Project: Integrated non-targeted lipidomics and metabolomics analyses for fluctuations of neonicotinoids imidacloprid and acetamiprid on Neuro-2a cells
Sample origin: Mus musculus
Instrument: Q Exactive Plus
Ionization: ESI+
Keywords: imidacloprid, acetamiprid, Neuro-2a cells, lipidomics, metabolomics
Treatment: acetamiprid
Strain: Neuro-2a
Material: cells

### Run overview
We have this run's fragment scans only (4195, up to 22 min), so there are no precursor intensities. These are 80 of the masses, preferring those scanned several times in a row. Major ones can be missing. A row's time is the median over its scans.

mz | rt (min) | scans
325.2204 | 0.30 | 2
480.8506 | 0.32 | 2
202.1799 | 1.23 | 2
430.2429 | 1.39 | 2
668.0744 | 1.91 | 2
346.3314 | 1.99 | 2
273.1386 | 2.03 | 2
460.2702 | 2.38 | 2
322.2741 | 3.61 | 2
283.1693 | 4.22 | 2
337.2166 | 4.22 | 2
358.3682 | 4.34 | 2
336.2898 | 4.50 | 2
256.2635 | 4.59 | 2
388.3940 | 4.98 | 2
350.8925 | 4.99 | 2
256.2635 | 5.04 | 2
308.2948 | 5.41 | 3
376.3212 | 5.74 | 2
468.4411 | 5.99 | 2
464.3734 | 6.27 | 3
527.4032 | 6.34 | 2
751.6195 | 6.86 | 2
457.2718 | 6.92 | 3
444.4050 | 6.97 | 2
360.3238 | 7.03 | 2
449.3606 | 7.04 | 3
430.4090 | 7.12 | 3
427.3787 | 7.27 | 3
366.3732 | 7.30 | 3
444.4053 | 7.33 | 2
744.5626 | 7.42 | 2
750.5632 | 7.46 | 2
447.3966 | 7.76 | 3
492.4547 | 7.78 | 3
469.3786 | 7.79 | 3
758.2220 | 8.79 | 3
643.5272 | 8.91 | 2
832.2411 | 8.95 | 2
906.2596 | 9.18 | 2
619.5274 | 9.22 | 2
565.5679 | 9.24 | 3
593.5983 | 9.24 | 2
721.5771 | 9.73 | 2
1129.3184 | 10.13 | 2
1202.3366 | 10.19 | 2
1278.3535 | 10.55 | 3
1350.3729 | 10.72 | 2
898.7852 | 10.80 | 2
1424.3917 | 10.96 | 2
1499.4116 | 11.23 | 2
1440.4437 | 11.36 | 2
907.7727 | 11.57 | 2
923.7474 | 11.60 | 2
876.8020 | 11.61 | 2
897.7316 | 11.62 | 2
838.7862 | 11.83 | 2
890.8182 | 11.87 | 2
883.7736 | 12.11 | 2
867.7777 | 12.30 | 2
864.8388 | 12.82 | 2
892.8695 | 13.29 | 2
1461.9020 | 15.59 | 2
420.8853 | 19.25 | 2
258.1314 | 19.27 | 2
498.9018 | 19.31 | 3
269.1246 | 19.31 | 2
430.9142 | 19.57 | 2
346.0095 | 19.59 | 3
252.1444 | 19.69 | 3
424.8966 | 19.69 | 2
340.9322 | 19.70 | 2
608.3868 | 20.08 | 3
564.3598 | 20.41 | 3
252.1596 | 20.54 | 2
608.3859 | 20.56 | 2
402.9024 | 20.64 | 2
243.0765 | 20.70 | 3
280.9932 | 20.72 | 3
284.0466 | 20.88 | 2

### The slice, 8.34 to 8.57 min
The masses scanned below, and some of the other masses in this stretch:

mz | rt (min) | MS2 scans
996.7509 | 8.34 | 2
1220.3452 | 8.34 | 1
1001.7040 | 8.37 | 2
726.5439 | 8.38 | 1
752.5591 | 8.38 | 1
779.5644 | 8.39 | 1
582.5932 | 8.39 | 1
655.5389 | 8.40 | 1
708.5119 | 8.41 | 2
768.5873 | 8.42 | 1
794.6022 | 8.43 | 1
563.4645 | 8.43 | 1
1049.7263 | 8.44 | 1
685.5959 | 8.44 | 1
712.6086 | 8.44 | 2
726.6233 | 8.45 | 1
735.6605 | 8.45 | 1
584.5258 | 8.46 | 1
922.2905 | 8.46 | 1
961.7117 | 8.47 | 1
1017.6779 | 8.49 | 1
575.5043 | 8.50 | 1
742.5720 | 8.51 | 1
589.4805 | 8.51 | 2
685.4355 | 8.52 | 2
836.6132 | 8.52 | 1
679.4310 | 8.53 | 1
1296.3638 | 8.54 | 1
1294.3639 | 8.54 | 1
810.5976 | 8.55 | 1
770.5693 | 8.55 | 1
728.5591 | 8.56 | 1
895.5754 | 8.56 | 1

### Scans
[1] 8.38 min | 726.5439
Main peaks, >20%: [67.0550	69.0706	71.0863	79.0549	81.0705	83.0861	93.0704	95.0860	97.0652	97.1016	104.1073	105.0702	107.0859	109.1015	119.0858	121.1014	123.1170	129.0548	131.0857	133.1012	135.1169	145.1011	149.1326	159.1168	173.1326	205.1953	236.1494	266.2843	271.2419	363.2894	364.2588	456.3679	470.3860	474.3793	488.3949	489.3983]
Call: Ion formula C41H77NO7P+; adduct and structure open. Likely class: Glycerophospholipids.
Peak assignments:
- 363.2894 C23H39O3+
- 271.2419 C20H31+
- 266.2843 C18H36N+
- 205.1953 C15H25+
- 173.1326 C13H17+
- 159.1168 C12H15+
- 149.1326 C11H17+
- 145.1011 C11H13+
- 135.1169 C10H15+
- 133.1012 C10H13+
- 131.0857 C10H11+
- 129.0548 C6H9O3+
- 121.1014 C9H13+
- 119.0858 C9H11+
- 109.1015 C8H13+
- 107.0859 C8H11+
- 105.0702 C8H9+
- 104.1073 C5H14NO+
- 97.1016 C7H13+
- 97.0652 C6H9O+
- 95.0860 C7H11+
- 93.0704 C7H9+
- 83.0861 C6H11+
- 81.0705 C6H9+
- 79.0549 C6H7+
- 71.0863 C5H11+
- 69.0706 C5H9+
- 67.0550 C5H7+

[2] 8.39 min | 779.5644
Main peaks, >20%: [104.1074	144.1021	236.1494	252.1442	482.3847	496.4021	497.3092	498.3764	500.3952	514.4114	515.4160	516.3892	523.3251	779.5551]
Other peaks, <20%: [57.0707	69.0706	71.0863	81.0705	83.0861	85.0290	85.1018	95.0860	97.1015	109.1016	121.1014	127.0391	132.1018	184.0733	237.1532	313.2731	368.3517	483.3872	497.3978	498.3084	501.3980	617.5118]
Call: Fragments with one fitting formula: 144.1021 C7H14NO2+, 127.0391 C6H7O3+, 121.1014 C9H13+, 109.1016 C8H13+, 104.1074 C5H14NO+, 97.1015 C7H13+, 95.0860 C7H11+, 85.1018 C6H13+, 85.0290 C4H5O2+, 83.0861 C6H11+, 81.0705 C6H9+, 71.0863 C5H11+, 69.0706 C5H9+. Often a marker: 104.1074 (choline); isomers are possible. No formula scored well. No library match.

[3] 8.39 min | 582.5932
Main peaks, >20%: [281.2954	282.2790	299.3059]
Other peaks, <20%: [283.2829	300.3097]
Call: Tentative composition C36H76N3O2+.

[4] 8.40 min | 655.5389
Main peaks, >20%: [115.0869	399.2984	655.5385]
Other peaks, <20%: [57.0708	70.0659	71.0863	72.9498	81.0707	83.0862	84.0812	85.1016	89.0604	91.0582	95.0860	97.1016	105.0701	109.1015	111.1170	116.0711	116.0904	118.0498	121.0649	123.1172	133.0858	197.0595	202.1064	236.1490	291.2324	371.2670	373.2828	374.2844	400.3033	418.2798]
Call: Tentative composition C39H72N2NaO4+.
Peak assignments:
- 655.5385 C39H72N2NaO4+ precursor
- 399.2984 C23H40N2NaO2+
- 373.2828 C21H38N2NaO2+
- 371.2670 C21H36N2NaO2+
- 115.0869 C5H11N2O+
- 109.1015 C8H13+
- 105.0701 C8H9+
- 95.0860 C7H11+
- 81.0707 C6H9+
- 70.0659 C4H8N+

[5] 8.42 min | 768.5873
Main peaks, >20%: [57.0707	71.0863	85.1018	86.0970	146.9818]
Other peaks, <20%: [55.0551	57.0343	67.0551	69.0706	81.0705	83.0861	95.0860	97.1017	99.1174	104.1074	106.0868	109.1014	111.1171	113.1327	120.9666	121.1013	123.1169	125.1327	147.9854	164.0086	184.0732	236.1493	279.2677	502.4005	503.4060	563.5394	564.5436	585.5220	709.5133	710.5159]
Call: Tentative composition C42H84NNaO7P+. Likely class: Glycerophospholipids.
Peak assignments:
- 585.5220 C37H70NaO3+ loss of C5H14NO4P
- 563.5394 C35H72NaO3+
- 146.9818 C2H5NaO4P+
- 111.1171 C8H15+
- 109.1014 C8H13+
- 104.1074 C5H14NO+
- 99.1174 C7H15+
- 97.1017 C7H13+
- 95.0860 C7H11+
- 86.0970 C5H12N+
- 85.1018 C6H13+
- 83.0861 C6H11+
- 81.0705 C6H9+
- 71.0863 C5H11+
- 69.0706 C5H9+
- 57.0707 C4H9+
- 57.0343 C3H5O+

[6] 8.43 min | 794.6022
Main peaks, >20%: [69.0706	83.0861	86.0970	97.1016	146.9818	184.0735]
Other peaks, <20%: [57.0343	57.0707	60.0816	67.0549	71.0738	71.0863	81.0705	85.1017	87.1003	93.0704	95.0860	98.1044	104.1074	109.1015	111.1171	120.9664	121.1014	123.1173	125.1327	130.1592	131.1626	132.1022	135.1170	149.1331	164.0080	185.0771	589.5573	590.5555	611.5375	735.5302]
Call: Fragments with one fitting formula: 130.1592 C8H20N+, 125.1327 C9H17+, 121.1014 C9H13+, 111.1171 C8H15+, 109.1015 C8H13+, 104.1074 C5H14NO+, 97.1016 C7H13+, 95.0860 C7H11+, 86.0970 C5H12N+, 85.1017 C6H13+, 83.0861 C6H11+, 81.0705 C6H9+, 71.0863 C5H11+, 69.0706 C5H9+. No formula scored well. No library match. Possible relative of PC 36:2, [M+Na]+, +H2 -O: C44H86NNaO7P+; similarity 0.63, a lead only.

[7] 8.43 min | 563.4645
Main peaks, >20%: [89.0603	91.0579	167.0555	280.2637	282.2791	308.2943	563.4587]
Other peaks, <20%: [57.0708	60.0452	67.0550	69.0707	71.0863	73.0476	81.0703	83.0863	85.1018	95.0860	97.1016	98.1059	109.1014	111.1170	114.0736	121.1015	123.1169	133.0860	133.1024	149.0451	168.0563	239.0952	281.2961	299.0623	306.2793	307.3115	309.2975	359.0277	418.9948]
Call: Tentative composition C33H64NaO5+. Some main peaks are unassigned, so the spectrum may be mixed.

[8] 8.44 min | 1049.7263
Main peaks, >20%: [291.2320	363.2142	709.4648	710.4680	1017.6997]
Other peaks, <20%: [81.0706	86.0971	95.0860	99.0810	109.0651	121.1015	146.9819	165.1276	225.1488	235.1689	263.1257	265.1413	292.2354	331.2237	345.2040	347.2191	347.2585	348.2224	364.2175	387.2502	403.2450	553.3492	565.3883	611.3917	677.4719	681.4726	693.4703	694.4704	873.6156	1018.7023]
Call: Fragments with one fitting formula: 165.1276 C11H17O+, 86.0971 C5H12N+. No formula scored well. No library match.

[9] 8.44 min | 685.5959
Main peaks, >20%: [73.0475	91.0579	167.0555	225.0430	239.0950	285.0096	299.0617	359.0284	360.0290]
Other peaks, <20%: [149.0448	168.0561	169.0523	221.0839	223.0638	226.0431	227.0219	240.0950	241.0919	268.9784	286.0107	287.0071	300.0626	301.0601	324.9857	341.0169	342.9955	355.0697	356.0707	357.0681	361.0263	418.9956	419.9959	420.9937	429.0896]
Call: Likely siloxane background ion.

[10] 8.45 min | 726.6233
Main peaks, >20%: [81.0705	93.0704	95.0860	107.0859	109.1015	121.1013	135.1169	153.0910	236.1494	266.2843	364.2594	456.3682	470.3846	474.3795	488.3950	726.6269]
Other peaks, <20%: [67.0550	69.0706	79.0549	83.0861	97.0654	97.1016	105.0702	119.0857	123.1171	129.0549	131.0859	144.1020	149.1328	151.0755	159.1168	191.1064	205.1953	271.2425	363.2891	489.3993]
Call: DGTS or DGTA betaine lipid; DGTS 33:0; C43H83NO7; [M+H]+.
Peak assignments:
- 726.6269 C43H84NO7+ precursor
- 488.3950 C27H54NO6+
- 474.3795 C26H52NO6+
- 470.3846 C27H52NO5+
- 456.3682 C26H50NO5+
- 271.2425 C20H31+
- 266.2843 C18H36N+
- 236.1494 C10H22NO5+
- 205.1953 C15H25+
- 191.1064 C12H15O2+
- 159.1168 C12H15+
- 153.0910 C9H13O2+
- 151.0755 C9H11O2+
- 149.1328 C11H17+
- 144.1020 C7H14NO2+
- 135.1169 C10H15+
- 131.0859 C10H11+
- 129.0549 C6H9O3+
- 121.1013 C9H13+
- 119.0857 C9H11+
- 109.1015 C8H13+
- 107.0859 C8H11+
- 105.0702 C8H9+
- 97.1016 C7H13+
- 97.0654 C6H9O+
- 95.0860 C7H11+
- 93.0704 C7H9+
- 83.0861 C6H11+
- 81.0705 C6H9+
- 79.0549 C6H7+
- 69.0706 C5H9+
- 67.0550 C5H7+

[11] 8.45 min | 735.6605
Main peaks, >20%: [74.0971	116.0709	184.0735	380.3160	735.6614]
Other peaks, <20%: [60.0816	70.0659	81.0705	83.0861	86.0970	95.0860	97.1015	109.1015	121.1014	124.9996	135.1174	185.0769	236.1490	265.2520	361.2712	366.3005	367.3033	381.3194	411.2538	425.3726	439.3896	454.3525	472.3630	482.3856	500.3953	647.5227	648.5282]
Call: Fragments with one fitting formula: 116.0709 C5H10NO2+, 86.0970 C5H12N+, 74.0971 C4H12N+, 70.0659 C4H8N+. No formula scored well. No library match.

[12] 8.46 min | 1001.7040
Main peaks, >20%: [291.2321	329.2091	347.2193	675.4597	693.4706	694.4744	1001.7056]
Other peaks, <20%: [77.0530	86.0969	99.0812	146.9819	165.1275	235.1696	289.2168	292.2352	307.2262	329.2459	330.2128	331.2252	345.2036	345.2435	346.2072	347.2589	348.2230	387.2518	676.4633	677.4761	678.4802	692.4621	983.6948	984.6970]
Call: Precursor loses H2O to 983.6948. Fragments with one fitting formula: 165.1275 C11H17O+. No formula scored well. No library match.

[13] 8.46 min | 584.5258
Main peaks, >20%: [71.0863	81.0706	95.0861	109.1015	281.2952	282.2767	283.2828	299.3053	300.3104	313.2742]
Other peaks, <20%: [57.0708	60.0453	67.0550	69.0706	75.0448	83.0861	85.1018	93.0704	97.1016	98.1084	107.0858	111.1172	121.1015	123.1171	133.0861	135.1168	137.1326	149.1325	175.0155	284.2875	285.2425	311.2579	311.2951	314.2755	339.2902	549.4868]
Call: [M+NH4]+ of DG 32:1, C35H66O5 (rule-based lipid annotation). Only the total of carbons and double bonds is known.
Peak assignments:
- 339.2902 C21H39O3+
- 313.2742 C19H37O3+
- 311.2951 C20H39O2+
- 285.2425 C17H33O3+
- 149.1325 C11H17+
- 137.1326 C10H17+
- 135.1168 C10H15+
- 121.1015 C9H13+
- 111.1172 C8H15+
- 109.1015 C8H13+
- 107.0858 C8H11+
- 97.1016 C7H13+
- 95.0861 C7H11+
- 93.0704 C7H9+
- 85.1018 C6H13+
- 83.0861 C6H11+
- 81.0706 C6H9+
- 75.0448 C3H7O2+
- 71.0863 C5H11+
- 69.0706 C5H9+
- 67.0550 C5H7+
- 60.0453 C2H6NO+
- 57.0708 C4H9+

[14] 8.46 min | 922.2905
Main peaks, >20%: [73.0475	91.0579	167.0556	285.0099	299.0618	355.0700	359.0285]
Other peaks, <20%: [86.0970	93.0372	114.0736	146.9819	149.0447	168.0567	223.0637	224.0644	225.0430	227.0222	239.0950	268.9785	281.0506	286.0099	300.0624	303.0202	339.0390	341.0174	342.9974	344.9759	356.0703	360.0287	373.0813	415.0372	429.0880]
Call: Likely siloxane background ion.

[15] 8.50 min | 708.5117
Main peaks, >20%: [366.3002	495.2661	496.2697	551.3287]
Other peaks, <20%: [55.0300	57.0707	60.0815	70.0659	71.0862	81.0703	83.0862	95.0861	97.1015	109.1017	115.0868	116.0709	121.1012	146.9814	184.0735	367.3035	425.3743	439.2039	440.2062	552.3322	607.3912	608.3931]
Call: Fragments with one fitting formula: 116.0709 C5H10NO2+, 70.0659 C4H8N+. No formula scored well. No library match.

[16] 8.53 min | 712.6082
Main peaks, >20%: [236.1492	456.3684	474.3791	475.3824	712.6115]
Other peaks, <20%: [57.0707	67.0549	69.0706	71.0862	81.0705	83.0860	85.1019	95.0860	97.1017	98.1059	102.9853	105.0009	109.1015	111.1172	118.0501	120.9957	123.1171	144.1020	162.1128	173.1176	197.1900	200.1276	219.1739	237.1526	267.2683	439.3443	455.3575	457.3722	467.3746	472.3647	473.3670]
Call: DGTS 32:0, C42H81NO7, [M+H]+; DGTS or DGTA betaine lipid by its class-specific fragments.
Peak assignments:
- 712.6115 C42H82NO7+ precursor
- 474.3791 C26H52NO6+
- 456.3684 C26H50NO5+
- 267.2683 C18H35O+
- 236.1492 C10H22NO5+
- 144.1020 C7H14NO2+
- 118.0501 C4H8NO3+
- 109.1015 C8H13+
- 97.1017 C7H13+
- 95.0860 C7H11+
- 85.1019 C6H13+
- 83.0860 C6H11+
- 81.0705 C6H9+
- 71.0862 C5H11+
- 57.0707 C4H9+

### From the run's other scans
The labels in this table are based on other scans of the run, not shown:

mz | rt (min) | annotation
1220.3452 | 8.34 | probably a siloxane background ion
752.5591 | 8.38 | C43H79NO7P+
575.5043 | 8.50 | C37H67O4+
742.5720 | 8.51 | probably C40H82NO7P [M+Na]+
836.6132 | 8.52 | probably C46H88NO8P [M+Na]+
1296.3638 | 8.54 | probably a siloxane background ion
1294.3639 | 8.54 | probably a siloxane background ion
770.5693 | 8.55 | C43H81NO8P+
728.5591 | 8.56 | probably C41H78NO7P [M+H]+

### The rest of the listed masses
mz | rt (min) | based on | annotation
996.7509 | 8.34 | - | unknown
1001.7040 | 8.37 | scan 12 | unknown
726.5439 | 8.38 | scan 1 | C41H77NO7P+
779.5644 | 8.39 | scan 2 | unknown
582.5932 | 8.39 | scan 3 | tentatively C36H76N3O2+
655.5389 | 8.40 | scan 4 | tentatively C39H72N2NaO4+
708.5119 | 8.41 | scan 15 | unknown
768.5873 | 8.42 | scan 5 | tentatively C42H84NNaO7P+
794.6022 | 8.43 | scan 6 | unknown
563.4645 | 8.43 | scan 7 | tentatively C33H64NaO5+ (the spectrum may be mixed)
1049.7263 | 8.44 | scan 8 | unknown
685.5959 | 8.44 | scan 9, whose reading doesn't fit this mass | unknown
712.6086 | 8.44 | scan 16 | DGTS 32:0, C42H81NO7 [M+H]+
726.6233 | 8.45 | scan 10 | DGTS 33:0, C43H83NO7 [M+H]+
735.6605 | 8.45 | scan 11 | unknown
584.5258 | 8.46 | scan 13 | DG 32:1, C35H66O5 [M+NH4]+
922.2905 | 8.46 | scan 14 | probably a siloxane background ion
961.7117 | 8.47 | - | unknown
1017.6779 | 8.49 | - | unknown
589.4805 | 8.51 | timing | probably [M+Na]+ of the molecule that gives 584.5258 (DG 32:1)
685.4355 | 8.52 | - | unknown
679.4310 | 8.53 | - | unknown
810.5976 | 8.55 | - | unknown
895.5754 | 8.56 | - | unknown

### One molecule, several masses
- At 8.46 min, 2 masses probably come from one molecule, DG 32:1 (C35H66O5): 584.5258 [M+NH4]+ and 589.4805 [M+Na]+.